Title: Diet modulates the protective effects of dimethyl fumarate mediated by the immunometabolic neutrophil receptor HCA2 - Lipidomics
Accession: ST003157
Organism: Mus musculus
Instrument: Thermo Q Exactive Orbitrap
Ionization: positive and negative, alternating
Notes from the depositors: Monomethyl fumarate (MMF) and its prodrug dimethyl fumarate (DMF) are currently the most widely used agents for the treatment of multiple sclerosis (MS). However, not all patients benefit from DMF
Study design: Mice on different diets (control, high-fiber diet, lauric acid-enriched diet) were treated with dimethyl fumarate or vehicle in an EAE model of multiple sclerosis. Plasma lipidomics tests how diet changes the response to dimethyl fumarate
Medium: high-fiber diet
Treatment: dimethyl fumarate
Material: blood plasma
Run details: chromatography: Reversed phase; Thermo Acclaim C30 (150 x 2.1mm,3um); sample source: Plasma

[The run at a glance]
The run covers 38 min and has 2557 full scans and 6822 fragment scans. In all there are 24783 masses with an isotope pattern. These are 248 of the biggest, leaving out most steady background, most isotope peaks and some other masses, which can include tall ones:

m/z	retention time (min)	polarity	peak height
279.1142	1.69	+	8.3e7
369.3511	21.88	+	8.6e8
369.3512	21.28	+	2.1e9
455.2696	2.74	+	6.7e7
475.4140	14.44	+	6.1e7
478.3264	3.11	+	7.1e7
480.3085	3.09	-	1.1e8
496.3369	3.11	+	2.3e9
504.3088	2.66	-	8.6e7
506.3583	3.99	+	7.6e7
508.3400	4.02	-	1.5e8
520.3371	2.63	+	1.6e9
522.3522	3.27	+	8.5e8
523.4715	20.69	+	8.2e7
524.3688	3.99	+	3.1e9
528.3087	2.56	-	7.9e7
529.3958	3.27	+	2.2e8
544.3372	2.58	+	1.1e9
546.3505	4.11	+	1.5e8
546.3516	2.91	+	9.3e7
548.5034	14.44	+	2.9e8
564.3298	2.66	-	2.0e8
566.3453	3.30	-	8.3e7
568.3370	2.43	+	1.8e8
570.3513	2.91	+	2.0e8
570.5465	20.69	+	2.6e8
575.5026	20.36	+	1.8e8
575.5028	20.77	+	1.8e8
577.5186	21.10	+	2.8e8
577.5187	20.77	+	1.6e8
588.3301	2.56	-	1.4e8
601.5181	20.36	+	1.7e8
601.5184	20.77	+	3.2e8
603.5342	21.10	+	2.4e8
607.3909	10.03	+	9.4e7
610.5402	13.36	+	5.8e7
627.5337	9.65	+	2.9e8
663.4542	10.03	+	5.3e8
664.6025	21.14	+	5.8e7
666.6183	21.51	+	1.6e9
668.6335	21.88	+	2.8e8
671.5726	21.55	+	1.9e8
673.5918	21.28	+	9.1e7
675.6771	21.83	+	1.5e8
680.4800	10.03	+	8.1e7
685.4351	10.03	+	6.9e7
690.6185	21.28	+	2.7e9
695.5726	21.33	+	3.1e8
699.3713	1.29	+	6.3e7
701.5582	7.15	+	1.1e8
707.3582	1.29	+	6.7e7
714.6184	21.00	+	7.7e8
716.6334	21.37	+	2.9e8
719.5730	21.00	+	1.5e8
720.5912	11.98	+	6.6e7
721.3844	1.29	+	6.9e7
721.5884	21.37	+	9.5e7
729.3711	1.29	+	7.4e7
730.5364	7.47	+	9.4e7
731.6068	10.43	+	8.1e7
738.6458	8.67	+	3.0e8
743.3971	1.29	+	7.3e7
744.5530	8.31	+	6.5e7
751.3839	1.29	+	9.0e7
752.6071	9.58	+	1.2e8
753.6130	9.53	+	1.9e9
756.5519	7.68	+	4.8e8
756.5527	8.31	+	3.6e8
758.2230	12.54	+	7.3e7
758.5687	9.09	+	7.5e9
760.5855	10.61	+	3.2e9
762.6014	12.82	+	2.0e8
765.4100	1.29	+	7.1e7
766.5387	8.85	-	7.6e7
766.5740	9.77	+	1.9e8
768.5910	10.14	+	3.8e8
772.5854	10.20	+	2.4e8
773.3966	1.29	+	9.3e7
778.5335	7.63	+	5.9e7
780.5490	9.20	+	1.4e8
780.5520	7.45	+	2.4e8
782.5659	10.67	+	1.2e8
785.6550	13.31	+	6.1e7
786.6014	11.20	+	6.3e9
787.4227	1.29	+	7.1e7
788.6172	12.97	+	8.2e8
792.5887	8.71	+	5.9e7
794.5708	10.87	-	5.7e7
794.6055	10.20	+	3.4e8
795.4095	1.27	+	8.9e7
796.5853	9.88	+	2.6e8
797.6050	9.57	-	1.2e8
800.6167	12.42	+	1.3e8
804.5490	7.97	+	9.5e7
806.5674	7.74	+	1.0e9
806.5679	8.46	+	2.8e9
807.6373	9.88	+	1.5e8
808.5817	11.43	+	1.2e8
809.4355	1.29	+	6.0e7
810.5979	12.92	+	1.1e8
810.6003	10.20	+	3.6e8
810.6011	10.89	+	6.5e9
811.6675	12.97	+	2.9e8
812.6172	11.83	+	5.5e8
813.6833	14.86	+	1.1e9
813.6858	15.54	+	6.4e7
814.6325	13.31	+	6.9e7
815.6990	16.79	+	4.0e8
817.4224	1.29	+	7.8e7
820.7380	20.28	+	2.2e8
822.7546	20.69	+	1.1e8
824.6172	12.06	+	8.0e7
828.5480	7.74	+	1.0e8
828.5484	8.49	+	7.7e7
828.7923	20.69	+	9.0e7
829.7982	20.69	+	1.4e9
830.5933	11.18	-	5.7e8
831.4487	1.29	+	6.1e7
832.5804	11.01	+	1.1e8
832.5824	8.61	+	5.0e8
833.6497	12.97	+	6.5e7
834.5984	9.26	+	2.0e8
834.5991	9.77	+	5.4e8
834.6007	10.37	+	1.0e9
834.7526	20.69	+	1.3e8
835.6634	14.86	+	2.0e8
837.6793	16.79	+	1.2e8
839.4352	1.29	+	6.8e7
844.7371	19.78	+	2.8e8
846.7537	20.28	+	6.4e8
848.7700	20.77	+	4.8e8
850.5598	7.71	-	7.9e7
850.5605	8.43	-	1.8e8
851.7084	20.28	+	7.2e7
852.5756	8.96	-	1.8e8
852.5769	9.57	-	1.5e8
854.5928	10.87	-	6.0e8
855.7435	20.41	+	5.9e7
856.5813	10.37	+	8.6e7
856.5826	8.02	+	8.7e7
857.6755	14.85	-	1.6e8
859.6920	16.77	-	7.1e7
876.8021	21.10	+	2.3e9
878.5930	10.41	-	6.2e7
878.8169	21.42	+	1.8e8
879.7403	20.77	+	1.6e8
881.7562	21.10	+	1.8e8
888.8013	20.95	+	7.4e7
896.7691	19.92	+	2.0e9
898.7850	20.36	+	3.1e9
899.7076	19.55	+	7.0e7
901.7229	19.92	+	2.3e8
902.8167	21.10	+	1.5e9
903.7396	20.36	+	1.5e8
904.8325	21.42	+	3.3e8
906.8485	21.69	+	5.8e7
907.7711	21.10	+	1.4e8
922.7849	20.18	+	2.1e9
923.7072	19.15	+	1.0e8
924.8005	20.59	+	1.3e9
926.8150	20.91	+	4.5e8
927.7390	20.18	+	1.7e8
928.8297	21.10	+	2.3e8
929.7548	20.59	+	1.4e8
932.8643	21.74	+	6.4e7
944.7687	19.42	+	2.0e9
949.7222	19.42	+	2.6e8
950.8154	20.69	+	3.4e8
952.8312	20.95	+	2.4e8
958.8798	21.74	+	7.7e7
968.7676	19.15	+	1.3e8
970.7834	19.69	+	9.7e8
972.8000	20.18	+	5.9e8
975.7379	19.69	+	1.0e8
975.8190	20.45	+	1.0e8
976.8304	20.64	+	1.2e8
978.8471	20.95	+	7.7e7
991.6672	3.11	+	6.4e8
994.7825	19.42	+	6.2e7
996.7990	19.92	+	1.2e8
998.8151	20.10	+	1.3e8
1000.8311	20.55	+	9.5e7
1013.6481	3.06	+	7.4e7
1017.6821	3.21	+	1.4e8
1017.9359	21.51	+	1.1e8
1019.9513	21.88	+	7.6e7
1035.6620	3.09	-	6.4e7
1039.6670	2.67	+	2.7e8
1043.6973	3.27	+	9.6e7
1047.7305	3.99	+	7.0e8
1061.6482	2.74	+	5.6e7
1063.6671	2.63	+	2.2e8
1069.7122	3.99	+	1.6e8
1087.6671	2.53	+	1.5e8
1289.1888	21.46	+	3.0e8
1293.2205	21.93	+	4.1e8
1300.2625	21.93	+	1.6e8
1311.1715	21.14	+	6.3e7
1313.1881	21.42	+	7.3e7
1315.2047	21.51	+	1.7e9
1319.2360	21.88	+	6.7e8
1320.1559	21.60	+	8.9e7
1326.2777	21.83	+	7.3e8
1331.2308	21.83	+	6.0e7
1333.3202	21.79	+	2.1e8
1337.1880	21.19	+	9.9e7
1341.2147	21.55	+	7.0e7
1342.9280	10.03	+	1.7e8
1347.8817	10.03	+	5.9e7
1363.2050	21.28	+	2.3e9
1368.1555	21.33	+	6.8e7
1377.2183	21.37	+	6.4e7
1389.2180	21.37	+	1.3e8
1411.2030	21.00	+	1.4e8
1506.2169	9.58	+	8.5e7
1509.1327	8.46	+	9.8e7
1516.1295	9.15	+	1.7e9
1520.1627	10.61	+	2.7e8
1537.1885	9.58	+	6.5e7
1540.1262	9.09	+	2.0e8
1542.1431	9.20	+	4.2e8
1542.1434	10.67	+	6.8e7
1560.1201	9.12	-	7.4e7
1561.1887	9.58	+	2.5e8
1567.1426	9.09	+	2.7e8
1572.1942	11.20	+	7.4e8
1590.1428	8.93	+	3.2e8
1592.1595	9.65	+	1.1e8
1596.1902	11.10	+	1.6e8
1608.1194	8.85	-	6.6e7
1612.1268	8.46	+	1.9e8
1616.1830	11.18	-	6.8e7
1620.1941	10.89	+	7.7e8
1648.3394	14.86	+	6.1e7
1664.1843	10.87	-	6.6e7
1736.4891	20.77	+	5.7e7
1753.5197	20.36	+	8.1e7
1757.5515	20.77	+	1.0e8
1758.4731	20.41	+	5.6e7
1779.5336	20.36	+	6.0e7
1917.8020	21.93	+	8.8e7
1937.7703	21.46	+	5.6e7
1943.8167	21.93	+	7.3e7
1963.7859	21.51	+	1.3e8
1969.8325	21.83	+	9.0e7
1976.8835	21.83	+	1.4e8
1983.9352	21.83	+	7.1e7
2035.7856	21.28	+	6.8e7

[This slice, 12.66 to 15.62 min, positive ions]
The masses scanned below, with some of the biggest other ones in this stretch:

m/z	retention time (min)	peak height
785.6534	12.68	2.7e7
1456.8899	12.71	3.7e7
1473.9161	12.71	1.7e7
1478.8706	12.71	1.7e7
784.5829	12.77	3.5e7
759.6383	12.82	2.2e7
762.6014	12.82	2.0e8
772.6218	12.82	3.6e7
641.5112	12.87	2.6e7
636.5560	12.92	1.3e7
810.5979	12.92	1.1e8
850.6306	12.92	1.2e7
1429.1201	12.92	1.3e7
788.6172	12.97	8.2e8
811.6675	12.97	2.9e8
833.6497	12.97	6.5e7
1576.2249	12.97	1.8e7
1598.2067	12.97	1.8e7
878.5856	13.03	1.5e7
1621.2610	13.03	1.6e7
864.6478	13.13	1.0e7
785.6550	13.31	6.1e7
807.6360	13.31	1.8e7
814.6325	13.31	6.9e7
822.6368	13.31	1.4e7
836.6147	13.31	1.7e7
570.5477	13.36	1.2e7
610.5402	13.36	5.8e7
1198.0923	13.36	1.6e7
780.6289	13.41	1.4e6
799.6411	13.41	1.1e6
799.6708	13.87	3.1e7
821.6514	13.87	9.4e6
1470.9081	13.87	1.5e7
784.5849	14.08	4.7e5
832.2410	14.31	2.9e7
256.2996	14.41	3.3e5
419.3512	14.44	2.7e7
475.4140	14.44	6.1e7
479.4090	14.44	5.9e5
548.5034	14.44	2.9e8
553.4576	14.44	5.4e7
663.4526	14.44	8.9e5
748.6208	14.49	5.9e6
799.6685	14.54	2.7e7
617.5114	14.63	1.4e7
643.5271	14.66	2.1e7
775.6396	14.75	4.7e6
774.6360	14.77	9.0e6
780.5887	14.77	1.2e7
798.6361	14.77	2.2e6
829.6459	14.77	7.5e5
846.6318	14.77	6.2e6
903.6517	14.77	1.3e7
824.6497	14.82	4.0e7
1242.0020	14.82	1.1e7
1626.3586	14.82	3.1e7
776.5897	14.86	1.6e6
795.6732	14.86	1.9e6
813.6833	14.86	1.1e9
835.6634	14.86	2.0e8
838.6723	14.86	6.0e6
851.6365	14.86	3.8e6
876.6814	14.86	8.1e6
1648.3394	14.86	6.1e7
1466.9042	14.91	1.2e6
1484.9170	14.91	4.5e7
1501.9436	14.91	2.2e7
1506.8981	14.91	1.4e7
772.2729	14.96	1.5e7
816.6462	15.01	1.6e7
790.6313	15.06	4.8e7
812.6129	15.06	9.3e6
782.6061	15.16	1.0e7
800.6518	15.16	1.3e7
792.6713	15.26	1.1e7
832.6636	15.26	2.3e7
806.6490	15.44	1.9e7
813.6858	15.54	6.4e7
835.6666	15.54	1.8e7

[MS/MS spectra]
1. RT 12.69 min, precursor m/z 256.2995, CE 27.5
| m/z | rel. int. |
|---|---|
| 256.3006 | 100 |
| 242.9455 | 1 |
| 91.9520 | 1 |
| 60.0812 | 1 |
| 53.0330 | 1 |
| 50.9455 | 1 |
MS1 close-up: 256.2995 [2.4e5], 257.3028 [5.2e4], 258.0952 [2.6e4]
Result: Ion formula C17H38N+; adduct and structure open.

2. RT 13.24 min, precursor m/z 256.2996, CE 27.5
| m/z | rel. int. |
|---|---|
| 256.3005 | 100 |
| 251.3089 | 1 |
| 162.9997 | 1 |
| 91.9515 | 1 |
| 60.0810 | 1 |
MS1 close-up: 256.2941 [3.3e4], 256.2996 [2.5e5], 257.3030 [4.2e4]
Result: Ion formula C17H38N+; adduct and structure open.

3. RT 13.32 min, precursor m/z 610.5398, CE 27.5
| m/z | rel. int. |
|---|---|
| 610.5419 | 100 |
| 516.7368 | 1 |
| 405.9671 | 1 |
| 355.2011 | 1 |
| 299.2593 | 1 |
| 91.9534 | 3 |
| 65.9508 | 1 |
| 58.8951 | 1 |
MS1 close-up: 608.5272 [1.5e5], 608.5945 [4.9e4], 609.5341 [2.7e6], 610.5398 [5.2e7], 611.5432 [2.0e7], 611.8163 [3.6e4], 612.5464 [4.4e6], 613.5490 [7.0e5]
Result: Likely inorganic or metal-containing ion.

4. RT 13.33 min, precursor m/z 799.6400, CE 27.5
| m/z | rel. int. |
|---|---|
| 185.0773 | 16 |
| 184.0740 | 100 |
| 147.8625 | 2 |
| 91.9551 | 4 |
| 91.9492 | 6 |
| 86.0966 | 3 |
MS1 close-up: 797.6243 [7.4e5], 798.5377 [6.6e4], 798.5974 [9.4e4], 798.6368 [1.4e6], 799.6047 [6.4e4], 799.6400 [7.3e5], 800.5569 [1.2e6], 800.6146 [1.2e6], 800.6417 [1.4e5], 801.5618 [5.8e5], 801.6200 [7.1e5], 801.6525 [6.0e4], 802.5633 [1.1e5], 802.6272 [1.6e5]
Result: [M+H]+ of PC O-38:3, C46H88NO7P. What was isolated is the M+1 isotope of that ion.

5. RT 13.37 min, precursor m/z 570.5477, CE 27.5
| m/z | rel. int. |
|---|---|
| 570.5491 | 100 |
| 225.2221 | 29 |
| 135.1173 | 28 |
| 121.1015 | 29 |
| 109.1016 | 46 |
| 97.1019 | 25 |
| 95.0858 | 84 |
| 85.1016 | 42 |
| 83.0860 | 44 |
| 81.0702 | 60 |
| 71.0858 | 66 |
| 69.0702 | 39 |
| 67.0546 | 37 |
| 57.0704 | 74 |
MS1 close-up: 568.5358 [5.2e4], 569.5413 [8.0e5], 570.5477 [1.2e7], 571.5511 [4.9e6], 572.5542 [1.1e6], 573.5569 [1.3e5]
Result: Candidate ion formulas, none certain: C35H72NO4+ 0.71. Assuming C35H72NO4+: assigned ions: 225.2221 C15H29O+, 135.1173 C10H15+, 121.1015 C9H13+, 109.1016 C8H13+, 97.1019 C7H13+, 95.0858 C7H11+, 85.1016 C6H13+, 83.0860 C6H11+, 81.0702 C6H9+, 71.0858 C5H11+, 69.0702 C5H9+, 67.0546 C5H7+, 57.0704 C4H9+.

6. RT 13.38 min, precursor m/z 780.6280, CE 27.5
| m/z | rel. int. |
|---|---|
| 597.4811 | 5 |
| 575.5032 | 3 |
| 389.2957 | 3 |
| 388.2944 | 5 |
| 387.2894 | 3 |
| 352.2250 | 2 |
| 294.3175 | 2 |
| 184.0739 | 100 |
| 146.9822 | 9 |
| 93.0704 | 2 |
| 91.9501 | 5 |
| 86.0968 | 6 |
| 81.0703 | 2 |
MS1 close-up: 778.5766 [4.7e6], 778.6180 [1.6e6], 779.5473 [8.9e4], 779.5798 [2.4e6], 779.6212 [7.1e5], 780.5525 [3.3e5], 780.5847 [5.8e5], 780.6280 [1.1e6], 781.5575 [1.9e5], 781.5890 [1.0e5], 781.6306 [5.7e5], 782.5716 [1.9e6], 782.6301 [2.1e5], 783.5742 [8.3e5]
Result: Tentatively the lipid PC O-38:3 (C46H88NO7P, [M+H-H2O]+). Another ion of the same compound would help confirm this.
Annotated peaks: 184.0739: C5H15NO4P+; 86.0968: C5H12N+

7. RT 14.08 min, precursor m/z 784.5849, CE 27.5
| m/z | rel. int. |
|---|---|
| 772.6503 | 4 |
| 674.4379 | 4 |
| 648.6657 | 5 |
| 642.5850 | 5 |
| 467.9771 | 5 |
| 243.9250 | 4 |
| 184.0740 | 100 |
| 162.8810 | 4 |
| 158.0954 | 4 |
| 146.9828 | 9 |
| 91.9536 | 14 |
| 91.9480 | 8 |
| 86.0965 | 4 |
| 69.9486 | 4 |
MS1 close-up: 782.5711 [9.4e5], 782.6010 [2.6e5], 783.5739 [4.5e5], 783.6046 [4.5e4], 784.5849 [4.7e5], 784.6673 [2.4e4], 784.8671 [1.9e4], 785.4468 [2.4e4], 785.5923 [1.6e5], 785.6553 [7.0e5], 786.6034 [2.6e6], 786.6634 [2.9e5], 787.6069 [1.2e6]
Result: Likely formula C44H82NO8P ([M+H]+, ion C44H83NO8P+).
Annotated peaks: 642.5850: C42H76NO3+; 184.0740: C5H15NO4P+; 86.0965: C5H12N+

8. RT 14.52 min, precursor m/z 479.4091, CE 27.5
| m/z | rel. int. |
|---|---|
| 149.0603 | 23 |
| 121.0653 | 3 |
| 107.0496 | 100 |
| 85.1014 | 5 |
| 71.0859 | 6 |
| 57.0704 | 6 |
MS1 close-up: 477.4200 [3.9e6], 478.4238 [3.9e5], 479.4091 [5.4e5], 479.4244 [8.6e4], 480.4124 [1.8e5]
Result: Formula only (level 4): ion C30H55O4+; adduct uncertain.
Annotated peaks: 149.0603: C9H9O2+; 107.0496: C7H7O+; 85.1014: C6H13+; 71.0859: C5H11+; 57.0704: C4H9+

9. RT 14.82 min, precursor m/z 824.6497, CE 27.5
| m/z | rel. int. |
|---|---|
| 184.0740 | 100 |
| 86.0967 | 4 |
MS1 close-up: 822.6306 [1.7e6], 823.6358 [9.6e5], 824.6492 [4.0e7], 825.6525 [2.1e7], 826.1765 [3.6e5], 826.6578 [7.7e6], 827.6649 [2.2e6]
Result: [M+H]+ of PC O-40:4, C48H90NO7P.
Annotated peaks: 184.0740: C5H15NO4P+

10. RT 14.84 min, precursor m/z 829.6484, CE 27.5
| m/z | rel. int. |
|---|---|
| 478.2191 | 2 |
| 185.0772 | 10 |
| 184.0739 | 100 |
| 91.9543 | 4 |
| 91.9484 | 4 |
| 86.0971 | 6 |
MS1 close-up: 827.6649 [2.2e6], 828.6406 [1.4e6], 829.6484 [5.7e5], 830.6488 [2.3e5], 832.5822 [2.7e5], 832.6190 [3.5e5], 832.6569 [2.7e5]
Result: Ion formula probably C47H91NO8P+.

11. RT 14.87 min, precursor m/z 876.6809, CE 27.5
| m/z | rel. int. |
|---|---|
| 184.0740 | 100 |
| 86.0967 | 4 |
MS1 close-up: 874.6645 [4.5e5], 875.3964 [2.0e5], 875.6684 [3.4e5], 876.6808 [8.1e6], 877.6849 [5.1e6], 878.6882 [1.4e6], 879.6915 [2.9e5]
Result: Likely the lipid PC O-44:6 (C52H94NO7P, [M+H]+).
Annotated peaks: 184.0740: C5H15NO4P+

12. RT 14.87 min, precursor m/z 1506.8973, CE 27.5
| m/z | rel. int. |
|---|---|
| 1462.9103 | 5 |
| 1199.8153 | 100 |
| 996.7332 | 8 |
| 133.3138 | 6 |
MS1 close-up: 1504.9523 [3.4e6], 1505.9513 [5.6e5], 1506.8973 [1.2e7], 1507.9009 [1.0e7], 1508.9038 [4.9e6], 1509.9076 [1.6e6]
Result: Tentatively CCCCCCCCCCCCCC=CC(O)C(COC1OC(CO)C(OC2OC(CO)C(OC3OC(CO)C(O)C(O)C3NC(C)=O)C(OC3(C(=O)O)CC(O)C(NC(=O)CO)C(C(O)C(O)CO)O3)C2O)C(O)C1O)NC(=O)CCCCCCCCCCCCCCCCCCCCCCC or a related isomer (C73H133N3O27, [M+Na]+).
Structure candidates for C73H133N3O27 [M+Na]+, most likely first: CCCCCCCCCCCCCC=CC(O)C(COC1OC(CO)C(OC2OC(CO)C(OC3OC(CO)C(O)C(O)C3NC(C)=O)C(OC3(C(=O)O)CC(O)C(NC(=O)CO)C(C(O)C(O)CO)O3)C2O)C(O)C1O)NC(=O)CCCCCCCCCCCCCCCCCCCCCCC, p=0.21; other, p=0.79

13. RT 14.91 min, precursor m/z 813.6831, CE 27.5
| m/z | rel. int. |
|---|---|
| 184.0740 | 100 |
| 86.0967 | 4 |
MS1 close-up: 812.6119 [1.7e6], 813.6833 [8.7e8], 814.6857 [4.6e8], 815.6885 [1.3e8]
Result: Likely formula C47H93N2O6P ([M+H]+, ion C47H94N2O6P+).
Annotated peaks: 184.0740: C5H15NO4P+

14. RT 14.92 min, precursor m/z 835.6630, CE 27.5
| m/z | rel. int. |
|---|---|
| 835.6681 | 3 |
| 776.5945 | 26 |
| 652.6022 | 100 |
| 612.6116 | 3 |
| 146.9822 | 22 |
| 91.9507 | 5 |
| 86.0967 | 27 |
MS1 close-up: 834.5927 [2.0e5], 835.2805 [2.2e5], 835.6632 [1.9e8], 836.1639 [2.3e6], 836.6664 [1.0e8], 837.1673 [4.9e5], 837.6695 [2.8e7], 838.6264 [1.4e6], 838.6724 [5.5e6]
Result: Appears at about the same time as scan 13, and together they fit one molecule, C47H93N2O6P, as [M+H]+ there and [M+Na]+ here. [M+Na]+ of SM 42:2;O2, C47H93N2O6P.
Annotated peaks: 835.6681: C47H93N2NaO6P+ (precursor); 776.5945: C44H84NNaO6P+; 146.9822: C2H5NaO4P+; 86.0967: C5H12N+

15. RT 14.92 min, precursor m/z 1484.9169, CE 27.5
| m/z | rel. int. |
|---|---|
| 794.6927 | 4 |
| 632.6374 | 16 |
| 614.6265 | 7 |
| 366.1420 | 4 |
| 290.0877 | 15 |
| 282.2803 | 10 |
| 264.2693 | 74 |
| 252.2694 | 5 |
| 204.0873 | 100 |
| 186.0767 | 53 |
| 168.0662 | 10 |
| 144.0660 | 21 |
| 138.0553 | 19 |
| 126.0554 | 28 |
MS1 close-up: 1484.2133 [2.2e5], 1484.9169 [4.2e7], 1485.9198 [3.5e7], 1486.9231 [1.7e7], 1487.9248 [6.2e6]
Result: Comes out with scan 12, and together they fit one molecule, C73H133N3O27, as [M+Na]+ there and [M+H]+ here. Tentatively CCCCCCCCCCCCCC=CC(O)C(COC1OC(CO)C(OC2OC(CO)C(OC3OC(CO)C(O)C(O)C3NC(C)=O)C(OC3(C(=O)O)CC(O)C(NC(=O)CO)C(C(O)C(O)CO)O3)C2O)C(O)C1O)NC(=O)CCCCCCCCCCCCCCCCCCCCCCC or a related isomer (C73H133N3O27, [M+H]+). Class: Sphingolipids.
Annotated peaks: 366.1420: C14H24NO10+; 290.0877: C11H16NO8+; 282.2803: C18H36NO+; 264.2693: C18H34N+; 252.2694: C17H34N+; 204.0873: C8H14NO5+; 186.0767: C8H12NO4+; 168.0662: C8H10NO3+; 144.0660: C6H10NO3+; 138.0553: C7H8NO2+; 126.0554: C6H8NO2+

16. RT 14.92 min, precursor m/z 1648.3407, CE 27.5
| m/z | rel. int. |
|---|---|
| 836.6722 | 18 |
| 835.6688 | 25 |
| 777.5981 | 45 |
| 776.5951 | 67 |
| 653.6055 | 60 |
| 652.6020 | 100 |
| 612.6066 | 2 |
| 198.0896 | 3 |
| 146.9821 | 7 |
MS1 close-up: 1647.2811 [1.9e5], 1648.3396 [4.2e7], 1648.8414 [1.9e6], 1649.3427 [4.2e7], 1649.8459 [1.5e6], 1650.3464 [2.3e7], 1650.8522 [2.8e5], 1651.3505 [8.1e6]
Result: Appears at about the same time as scan 14, and the two masses fit one molecule, C47H93N2O6P, as [M+Na]+ there and [2M+Na]+ here. The ion is then C94H186N4NaO12P2+.

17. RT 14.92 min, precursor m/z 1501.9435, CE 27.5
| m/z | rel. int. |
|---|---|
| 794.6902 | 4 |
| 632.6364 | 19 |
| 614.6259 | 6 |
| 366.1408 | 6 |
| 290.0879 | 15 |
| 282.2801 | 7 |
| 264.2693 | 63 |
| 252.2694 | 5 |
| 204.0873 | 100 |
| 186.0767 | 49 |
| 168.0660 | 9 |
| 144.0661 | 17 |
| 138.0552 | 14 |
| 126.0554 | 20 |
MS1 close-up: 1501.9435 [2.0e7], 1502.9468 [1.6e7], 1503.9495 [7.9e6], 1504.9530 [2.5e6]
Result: Appears at about the same time as scan 12, and together they fit one molecule, C73H133N3O27, as [M+Na]+ there and [M+NH4]+ here. That would make the ion C73H137N4O27+.
Annotated peaks: 366.1408: C14H24NO10+; 290.0879: C11H16NO8+; 282.2801: C18H36NO+; 264.2693: C18H34N+; 252.2694: C17H34N+; 204.0873: C8H14NO5+; 186.0767: C8H12NO4+; 168.0660: C8H10NO3+; 144.0661: C6H10NO3+; 138.0552: C7H8NO2+; 126.0554: C6H8NO2+

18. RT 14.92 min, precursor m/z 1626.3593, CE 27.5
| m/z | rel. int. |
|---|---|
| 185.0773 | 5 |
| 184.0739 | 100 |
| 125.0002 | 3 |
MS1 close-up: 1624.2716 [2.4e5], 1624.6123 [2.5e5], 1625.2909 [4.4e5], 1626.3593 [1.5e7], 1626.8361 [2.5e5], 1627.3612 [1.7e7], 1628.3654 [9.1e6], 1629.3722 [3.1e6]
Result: Appears at about the same time as scan 13, and the two masses fit one molecule, C47H93N2O6P, as [M+H]+ there and [2M+H]+ here. [2M+H]+ of SM 42:2;O2, C47H93N2O6P. Another ion of the same compound would help confirm this.
Annotated peaks: 184.0739: C5H15NO4P+

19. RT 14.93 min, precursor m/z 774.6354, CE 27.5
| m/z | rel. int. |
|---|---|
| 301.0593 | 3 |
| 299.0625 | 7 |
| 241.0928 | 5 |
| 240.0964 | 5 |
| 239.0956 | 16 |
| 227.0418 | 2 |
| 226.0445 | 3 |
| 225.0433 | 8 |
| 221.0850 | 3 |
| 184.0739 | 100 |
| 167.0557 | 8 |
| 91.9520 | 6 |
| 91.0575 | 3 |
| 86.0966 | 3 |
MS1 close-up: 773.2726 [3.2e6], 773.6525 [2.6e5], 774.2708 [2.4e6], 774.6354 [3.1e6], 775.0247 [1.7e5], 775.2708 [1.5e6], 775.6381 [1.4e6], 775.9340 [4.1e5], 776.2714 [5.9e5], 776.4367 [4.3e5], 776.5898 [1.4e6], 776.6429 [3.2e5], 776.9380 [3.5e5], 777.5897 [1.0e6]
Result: Lipid: PC O-36:1 (C44H88NO7P, [M+H]+).
Annotated peaks: 184.0739: C5H15NO4P+

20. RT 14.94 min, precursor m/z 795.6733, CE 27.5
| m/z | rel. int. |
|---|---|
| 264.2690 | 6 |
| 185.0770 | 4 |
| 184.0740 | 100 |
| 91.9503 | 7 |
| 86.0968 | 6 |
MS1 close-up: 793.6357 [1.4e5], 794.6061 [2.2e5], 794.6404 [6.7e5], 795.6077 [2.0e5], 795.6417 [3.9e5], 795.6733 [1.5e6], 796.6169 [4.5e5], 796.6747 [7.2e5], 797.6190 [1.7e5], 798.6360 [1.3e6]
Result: Elutes with scan 18, and together they fit one molecule, C47H93N2O6P, as [2M+H]+ there and [M+H-H2O]+ here. Tentatively the lipid SM 42:2;O2 (C47H93N2O6P, [M+H-H2O]+). Another ion of the same compound would help confirm this.
Annotated peaks: 264.2690: C18H34N+; 184.0740: C5H15NO4P+; 86.0968: C5H12N+

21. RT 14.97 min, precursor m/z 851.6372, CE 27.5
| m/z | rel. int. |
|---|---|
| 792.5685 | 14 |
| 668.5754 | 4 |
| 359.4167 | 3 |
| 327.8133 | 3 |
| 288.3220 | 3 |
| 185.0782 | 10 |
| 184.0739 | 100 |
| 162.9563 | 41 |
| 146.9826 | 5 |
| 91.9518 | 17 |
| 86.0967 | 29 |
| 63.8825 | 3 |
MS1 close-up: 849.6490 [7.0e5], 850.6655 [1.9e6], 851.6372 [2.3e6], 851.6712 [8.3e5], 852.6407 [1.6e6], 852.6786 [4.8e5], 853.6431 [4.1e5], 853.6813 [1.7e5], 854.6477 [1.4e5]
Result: Appears at about the same time as scan 14, and the two masses fit one molecule, C47H93N2O6P, as [M+Na]+ there and [M+K]+ here. Likely the lipid SM 42:2;O2 (C47H93N2O6P, [M+K]+). Another ion of the same compound would help confirm this.
Annotated peaks: 792.5685: C44H84KNO6P+; 162.9563: C2H5KO4P+; 86.0967: C5H12N+

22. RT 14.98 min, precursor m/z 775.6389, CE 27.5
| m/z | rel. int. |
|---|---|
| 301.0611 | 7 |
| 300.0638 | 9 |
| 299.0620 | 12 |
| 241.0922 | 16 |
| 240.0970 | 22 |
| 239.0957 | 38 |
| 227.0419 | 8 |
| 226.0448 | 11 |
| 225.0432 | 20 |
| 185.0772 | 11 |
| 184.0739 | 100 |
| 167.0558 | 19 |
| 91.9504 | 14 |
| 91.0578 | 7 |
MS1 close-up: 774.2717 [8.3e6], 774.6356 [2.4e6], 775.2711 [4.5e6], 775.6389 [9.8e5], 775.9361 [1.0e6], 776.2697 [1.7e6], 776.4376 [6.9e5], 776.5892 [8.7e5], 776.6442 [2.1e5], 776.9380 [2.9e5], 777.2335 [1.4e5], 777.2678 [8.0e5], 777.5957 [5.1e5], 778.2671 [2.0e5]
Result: Ion formula C44H89NO7P+; adduct and structure open. What was isolated is the M+1 isotope of that ion. The spectrum may be mixed.

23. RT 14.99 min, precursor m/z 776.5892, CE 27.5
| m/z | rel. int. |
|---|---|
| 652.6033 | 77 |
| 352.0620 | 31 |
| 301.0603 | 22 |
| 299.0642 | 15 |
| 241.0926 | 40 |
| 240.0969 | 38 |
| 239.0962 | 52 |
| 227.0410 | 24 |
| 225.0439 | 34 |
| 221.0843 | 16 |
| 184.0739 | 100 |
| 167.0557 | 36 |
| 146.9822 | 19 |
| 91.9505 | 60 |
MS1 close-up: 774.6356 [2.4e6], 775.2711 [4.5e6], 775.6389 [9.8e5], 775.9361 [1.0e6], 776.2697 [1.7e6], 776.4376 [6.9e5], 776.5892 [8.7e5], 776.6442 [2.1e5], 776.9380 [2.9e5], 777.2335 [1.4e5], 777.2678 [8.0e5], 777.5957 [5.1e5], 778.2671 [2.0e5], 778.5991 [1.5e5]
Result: Ion formula probably C44H84NNaO6P+. Another ion of the same compound would help confirm this. The spectrum may be mixed.
Annotated peaks: 652.6033: C42H79NNaO2+; 146.9822: C2H5NaO4P+

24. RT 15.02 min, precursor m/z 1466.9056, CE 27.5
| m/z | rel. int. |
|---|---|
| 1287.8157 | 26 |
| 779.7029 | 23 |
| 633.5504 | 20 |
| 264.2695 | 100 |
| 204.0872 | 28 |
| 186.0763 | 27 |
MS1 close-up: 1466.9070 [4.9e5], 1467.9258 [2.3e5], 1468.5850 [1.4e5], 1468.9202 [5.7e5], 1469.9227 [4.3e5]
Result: Likely formula C73H131N3O26 ([M+H]+, ion C73H132N3O26+).
Annotated peaks: 264.2695: C18H34N+; 204.0872: C8H14NO5+; 186.0763: C8H12NO4+
Structure candidates for C73H131N3O26 [M+H]+, most likely first: GM2 d18:1/24:1, CCCCCCCCC=CCCCCCCCCCCCCCC(=O)NC(COC1OC(CO)C(OC2OC(CO)C(OC3OC(CO)C(O)C(O)C3NC(C)=O)C(OC3(C(=O)O)CC(O)C(NC(C)=O)C(C(O)C(O)CO)O3)C2O)C(O)C1O)C(O)C=CCCCCCCCCCCCCC, p=0.39; CCCCCCCCC=CCCCCCCCCCCCCCC(=O)NC(COC1OC(CO)C(OC2OC(CO)C(OC3OC(COC4(C(=O)O)CC(O)C(NC(C)=O)C(C(O)C(O)CO)O4)C(O)C(O)C3NC(C)=O)C(O)C2O)C(O)C1O)C(O)C=CCCCCCCCCCCCCC, p=0.04; other, p=0.57

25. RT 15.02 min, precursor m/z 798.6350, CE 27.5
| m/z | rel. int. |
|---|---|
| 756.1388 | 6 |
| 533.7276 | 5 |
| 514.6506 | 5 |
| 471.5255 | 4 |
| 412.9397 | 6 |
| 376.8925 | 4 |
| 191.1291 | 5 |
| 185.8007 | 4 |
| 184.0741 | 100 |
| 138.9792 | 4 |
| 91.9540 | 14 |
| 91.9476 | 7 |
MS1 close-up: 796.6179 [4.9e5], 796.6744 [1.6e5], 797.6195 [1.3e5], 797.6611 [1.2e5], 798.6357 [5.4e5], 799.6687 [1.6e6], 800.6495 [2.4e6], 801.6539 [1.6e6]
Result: Level 3: PC O-38:3 | C46H88NO7P | [M+H]+.
Annotated peaks: 191.1291: C9H19O4+; 184.0741: C5H15NO4P+; 138.9792: C2H4O5P+

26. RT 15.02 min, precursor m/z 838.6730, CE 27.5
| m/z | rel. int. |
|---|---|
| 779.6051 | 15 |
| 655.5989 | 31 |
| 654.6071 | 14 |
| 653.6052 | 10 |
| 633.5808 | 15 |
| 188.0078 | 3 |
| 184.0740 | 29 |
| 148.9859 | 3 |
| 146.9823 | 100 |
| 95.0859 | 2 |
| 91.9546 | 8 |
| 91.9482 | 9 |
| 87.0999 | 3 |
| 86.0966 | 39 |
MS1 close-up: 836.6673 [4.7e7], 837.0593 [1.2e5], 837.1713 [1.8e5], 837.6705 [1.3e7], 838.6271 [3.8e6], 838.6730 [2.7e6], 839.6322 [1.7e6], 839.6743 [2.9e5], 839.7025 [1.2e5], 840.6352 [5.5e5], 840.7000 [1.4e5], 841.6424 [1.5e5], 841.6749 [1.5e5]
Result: Ion formula probably C46H94N3NaO6P+. Another ion of the same compound would help confirm this. The spectrum may be mixed.
Annotated peaks: 779.6051: C43H85N2NaO6P+; 146.9823: C2H5NaO4P+; 86.0966: C5H12N+

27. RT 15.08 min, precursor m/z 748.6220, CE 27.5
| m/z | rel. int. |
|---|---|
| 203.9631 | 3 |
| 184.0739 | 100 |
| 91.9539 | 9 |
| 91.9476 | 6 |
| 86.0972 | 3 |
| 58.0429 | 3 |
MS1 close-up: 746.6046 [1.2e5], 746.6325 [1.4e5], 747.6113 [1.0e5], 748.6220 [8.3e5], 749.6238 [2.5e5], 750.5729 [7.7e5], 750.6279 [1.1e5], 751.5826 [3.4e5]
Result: Lipid: PC O-34:0 (C42H86NO7P, [M+H]+).
Annotated peaks: 184.0739: C5H15NO4P+

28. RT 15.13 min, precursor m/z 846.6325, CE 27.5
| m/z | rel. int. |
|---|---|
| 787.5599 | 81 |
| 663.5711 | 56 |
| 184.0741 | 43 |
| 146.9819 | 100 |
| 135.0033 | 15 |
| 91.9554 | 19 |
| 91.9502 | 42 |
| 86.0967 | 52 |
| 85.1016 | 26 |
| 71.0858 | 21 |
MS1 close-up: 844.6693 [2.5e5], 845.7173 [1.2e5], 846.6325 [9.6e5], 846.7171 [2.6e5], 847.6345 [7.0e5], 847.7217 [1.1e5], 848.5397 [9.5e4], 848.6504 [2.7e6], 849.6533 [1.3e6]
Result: This mass peaks at the same time as that of scan 9, and the two masses fit one molecule, C48H90NO7P, as [M+H]+ there and [M+Na]+ here. Likely the lipid PC O-40:4 (C48H90NO7P, [M+Na]+). This scan alone may not settle the call.
Annotated peaks: 787.5599: C45H81NaO7P+; 146.9819: C2H5NaO4P+; 86.0967: C5H12N+; 85.1016: C6H13+; 71.0858: C5H11+

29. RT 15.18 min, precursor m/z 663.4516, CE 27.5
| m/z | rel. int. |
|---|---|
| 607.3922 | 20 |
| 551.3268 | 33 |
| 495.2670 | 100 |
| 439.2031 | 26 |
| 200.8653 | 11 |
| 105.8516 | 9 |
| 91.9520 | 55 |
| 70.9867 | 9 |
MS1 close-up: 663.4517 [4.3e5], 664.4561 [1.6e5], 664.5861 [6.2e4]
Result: Likely Tris(2,4-di-tert-butylphenyl)phosphate, CC(C)(C)c1ccc(OP(=O)(Oc2ccc(C(C)(C)C)cc2C(C)(C)C)Oc2ccc(C(C)(C)C)cc2C(C)(C)C)c(C(C)(C)C)c1 or a close isomer (C42H63O4P, [M+H]+).
Annotated peaks: 607.3922: C38H56O4P+; 551.3268: C34H48O4P+; 495.2670: C30H40O4P+; 439.2031: C26H32O4P+
Structure candidates for C42H63O4P [M+H]+, most likely first: Tris(2,4-di-tert-butylphenyl)phosphate, CC(C)(C)c1ccc(OP(=O)(Oc2ccc(C(C)(C)C)cc2C(C)(C)C)Oc2ccc(C(C)(C)C)cc2C(C)(C)C)c(C(C)(C)C)c1, p=0.38; tris(3,5-ditert-butylphenyl) phosphate, CC(C)(C)c1cc(OP(=O)(Oc2cc(C(C)(C)C)cc(C(C)(C)C)c2)Oc2cc(C(C)(C)C)cc(C(C)(C)C)c2)cc(C(C)(C)C)c1, p=0.04; other, p=0.58

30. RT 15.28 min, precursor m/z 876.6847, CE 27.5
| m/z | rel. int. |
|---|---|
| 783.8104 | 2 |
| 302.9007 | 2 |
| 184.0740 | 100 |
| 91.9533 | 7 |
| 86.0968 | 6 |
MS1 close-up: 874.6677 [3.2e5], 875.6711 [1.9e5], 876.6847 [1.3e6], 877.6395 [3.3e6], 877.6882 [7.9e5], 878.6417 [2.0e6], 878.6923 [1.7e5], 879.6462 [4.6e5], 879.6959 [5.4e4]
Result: ether phosphatidylcholine; PC O-44:6; C52H94NO7P; [M+H]+.
Annotated peaks: 184.0740: C5H15NO4P+; 86.0968: C5H12N+

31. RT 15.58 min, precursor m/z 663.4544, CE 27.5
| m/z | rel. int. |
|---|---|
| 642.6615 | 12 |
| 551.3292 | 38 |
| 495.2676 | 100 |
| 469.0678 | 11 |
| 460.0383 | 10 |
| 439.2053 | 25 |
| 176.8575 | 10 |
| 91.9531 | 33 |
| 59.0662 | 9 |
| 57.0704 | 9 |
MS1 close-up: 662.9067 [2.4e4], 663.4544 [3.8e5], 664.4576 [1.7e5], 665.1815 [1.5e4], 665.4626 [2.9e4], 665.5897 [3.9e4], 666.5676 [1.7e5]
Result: Likely Tris(2,4-di-tert-butylphenyl)phosphate, CC(C)(C)c1ccc(OP(=O)(Oc2ccc(C(C)(C)C)cc2C(C)(C)C)Oc2ccc(C(C)(C)C)cc2C(C)(C)C)c(C(C)(C)C)c1 or a close isomer (C42H63O4P, [M+H]+).
Annotated peaks: 551.3292: C34H48O4P+; 495.2676: C30H40O4P+; 439.2053: C26H32O4P+; 57.0704: C4H9+
Structure candidates for C42H63O4P [M+H]+, most likely first: Tris(2,4-di-tert-butylphenyl)phosphate, CC(C)(C)c1ccc(OP(=O)(Oc2ccc(C(C)(C)C)cc2C(C)(C)C)Oc2ccc(C(C)(C)C)cc2C(C)(C)C)c(C(C)(C)C)c1, p=0.37; tris(3,5-ditert-butylphenyl) phosphate, CC(C)(C)c1cc(OP(=O)(Oc2cc(C(C)(C)C)cc(C(C)(C)C)c2)Oc2cc(C(C)(C)C)cc(C(C)(C)C)c2)cc(C(C)(C)C)c1, p=0.04; other, p=0.59

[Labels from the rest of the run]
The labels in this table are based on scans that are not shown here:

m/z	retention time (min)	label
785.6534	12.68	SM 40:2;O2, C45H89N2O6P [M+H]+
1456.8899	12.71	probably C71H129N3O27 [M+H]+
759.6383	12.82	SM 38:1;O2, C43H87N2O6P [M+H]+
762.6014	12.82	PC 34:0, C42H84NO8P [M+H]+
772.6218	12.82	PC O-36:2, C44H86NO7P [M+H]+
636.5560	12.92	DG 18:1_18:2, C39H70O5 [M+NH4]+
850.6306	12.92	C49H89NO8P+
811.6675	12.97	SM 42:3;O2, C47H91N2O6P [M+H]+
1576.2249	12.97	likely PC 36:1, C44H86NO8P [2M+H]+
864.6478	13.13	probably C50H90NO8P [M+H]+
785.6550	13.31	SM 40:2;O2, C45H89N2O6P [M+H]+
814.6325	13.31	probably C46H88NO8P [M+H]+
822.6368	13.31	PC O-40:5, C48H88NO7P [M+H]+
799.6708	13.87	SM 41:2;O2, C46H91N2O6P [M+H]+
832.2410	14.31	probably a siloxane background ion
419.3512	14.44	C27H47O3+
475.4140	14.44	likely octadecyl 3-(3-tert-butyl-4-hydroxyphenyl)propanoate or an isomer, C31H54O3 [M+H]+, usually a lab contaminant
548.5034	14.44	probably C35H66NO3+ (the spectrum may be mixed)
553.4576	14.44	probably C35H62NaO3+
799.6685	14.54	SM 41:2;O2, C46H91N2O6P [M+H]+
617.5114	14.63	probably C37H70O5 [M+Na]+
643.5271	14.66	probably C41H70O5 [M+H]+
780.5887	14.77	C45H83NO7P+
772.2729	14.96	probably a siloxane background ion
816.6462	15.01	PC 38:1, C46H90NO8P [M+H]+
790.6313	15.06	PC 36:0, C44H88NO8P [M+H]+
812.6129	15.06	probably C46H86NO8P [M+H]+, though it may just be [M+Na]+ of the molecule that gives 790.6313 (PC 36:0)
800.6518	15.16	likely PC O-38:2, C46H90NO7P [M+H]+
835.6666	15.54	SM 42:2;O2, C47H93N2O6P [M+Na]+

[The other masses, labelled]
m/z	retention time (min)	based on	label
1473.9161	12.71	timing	probably [M+NH4]+ of the molecule that gives 1456.8899 (C71H129N3O27)
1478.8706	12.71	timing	probably [M+Na]+ of the molecule that gives 1456.8899 (C71H129N3O27)
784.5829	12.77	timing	probably [M+Na]+ of the molecule that gives 762.6014 (PC 34:0)
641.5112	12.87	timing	probably [M+Na]+ of the molecule that gives 636.5560 (DG 18:1_18:2)
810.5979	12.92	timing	probably [M+Na]+ of the molecule that gives 1576.2249 (likely PC 36:1)
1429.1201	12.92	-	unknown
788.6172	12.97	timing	probably [M+H]+ of the molecule that gives 1576.2249 (likely PC 36:1)
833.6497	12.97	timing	probably [M+Na]+ of the molecule that gives 811.6675 (SM 42:3;O2)
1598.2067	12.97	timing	probably [2M+Na]+ of the molecule that gives 1576.2249 (likely PC 36:1)
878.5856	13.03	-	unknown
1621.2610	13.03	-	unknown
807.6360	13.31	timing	probably [M+Na]+ of the molecule that gives 785.6550 (SM 40:2;O2)
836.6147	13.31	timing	probably [M+Na]+ of the molecule that gives 814.6325 (C46H88NO8P)
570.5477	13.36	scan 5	unknown
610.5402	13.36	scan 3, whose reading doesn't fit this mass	unknown
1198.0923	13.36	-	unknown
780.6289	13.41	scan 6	tentatively PC O-38:3, C46H88NO7P [M+H-H2O]+
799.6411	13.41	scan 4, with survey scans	probably an isotope peak of 798.6382
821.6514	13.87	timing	probably [M+Na]+ of the molecule that gives 799.6708 (SM 41:2;O2)
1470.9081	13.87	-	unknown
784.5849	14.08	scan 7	probably C44H82NO8P [M+H]+
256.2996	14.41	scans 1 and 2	probably C17H38N+
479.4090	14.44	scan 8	C30H55O4+
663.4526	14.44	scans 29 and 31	likely Tris(2,4-di-tert-butylphenyl)phosphate or an isomer, C42H63O4P [M+H]+, usually a lab contaminant
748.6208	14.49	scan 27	PC O-34:0, C42H86NO7P [M+H]+
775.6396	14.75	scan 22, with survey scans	probably an isotope peak of 774.6360
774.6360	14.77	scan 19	PC O-36:1, C44H88NO7P [M+H]+
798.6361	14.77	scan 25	PC O-38:3, C46H88NO7P [M+H]+
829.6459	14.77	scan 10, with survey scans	probably an isotope peak of 828.6422
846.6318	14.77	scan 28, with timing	probably [M+Na]+ of the molecule that gives 824.6497 (PC O-40:4)
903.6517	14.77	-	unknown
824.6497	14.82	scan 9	PC O-40:4, C48H90NO7P [M+H]+
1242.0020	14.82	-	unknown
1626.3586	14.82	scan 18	likely SM 42:2;O2, C47H93N2O6P [2M+H]+
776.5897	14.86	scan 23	tentatively C44H84NNaO6P+ (the spectrum may be mixed)
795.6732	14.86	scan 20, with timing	probably [M+H-H2O]+ of the molecule that gives 1626.3586 (likely SM 42:2;O2)
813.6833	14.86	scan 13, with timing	probably [M+H]+ of the molecule that gives 835.6634 (SM 42:2;O2)
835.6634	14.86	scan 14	SM 42:2;O2, C47H93N2O6P [M+Na]+
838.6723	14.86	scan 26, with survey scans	probably an isotope peak of 835.6634, and not the ion that its scan alone suggests
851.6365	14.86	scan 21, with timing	probably [M+K]+ of the molecule that gives 835.6634 (SM 42:2;O2)
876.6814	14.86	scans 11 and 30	likely PC O-44:6, C52H94NO7P [M+H]+
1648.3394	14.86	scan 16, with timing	probably [2M+Na]+ of the molecule that gives 835.6634 (SM 42:2;O2)
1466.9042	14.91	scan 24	probably C73H131N3O26 [M+H]+
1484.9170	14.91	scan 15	tentatively CCCCCCCCCCCCCC=CC(O)C(COC1OC(CO)C(OC2OC(CO)C(OC3OC(CO)C(O)C(O)C3NC(C)=O)C(OC3(C(=O)O)CC(O)C(NC(=O)CO)C(C(O)C(O)CO)O3)C2O)C(O)C1O)NC(=O)CCCCCCCCCCCCCCCCCCCCCCC or an isomer, C73H133N3O27 [M+H]+
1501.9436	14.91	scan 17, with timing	probably [M+NH4]+ of the molecule that gives 1484.9170 (C73H133N3O27)
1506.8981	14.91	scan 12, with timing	probably [M+Na]+ of the molecule that gives 1484.9170 (C73H133N3O27)
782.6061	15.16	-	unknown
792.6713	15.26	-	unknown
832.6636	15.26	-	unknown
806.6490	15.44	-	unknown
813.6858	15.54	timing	probably [M+H]+ of the molecule that gives 835.6666 (SM 42:2;O2)

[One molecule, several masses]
- At 12.71 min, 3 masses probably come from one molecule, C71H129N3O27: 1456.8899 [M+H]+, 1478.8706 [M+Na]+ and 1473.9161 [M+NH4]+.
- At 12.82 min, 2 masses probably come from one molecule, PC 34:0 (C42H84NO8P): 762.6014 [M+H]+ and 784.5829 [M+Na]+.
- At 12.92 min, 2 masses probably come from one molecule, DG 18:1_18:2 (C39H70O5): 636.5560 [M+NH4]+ and 641.5112 [M+Na]+.
- At 12.97 min, 2 masses probably come from one molecule, SM 42:3;O2 (C47H91N2O6P): 811.6675 [M+H]+ and 833.6497 [M+Na]+.
- At 12.97 min, 4 masses probably come from one molecule, likely PC 36:1 (C44H86NO8P): 1576.2249 [2M+H]+, 788.6172 [M+H]+, 810.5979 [M+Na]+ and 1598.2067 [2M+Na]+.
- At 13.31 min, 2 masses probably come from one molecule, SM 40:2;O2 (C45H89N2O6P): 785.6550 [M+H]+ and 807.6360 [M+Na]+.
- At 13.31 min, 2 masses probably come from one molecule, C46H88NO8P: 814.6325 [M+H]+ and 836.6147 [M+Na]+.
- At 13.87 min, 2 masses probably come from one molecule, SM 41:2;O2 (C46H91N2O6P): 799.6708 [M+H]+ and 821.6514 [M+Na]+.
- At 14.82 min, 2 masses probably come from one molecule, PC O-40:4 (C48H90NO7P): 824.6497 [M+H]+ and 846.6318 [M+Na]+.
- At 14.82 min, 2 masses probably come from one molecule, likely SM 42:2;O2 (C47H93N2O6P): 1626.3586 [2M+H]+ and 795.6732 [M+H-H2O]+.
- At 14.86 min, 4 masses probably come from one molecule, SM 42:2;O2 (C47H93N2O6P): 835.6634 [M+Na]+, 813.6833 [M+H]+, 851.6365 [M+K]+ and 1648.3394 [2M+Na]+.
- At 14.91 min, 3 masses probably come from one molecule, tentatively CCCCCCCCCCCCCC=CC(O)C(COC1OC(CO)C(OC2OC(CO)C(OC3OC(CO)C(O)C(O)C3NC(C)=O)C(OC3(C(=O)O)CC(O)C(NC(=O)CO)C(C(O)C(O)CO)O3)C2O)C(O)C1O)NC(=O)CCCCCCCCCCCCCCCCCCCCCCC or an isomer (C73H133N3O27): 1484.9170 [M+H]+, 1506.8981 [M+Na]+ and 1501.9436 [M+NH4]+.
- At 15.54 min, 2 masses probably come from one molecule, SM 42:2;O2 (C47H93N2O6P): 835.6666 [M+Na]+ and 813.6858 [M+H]+.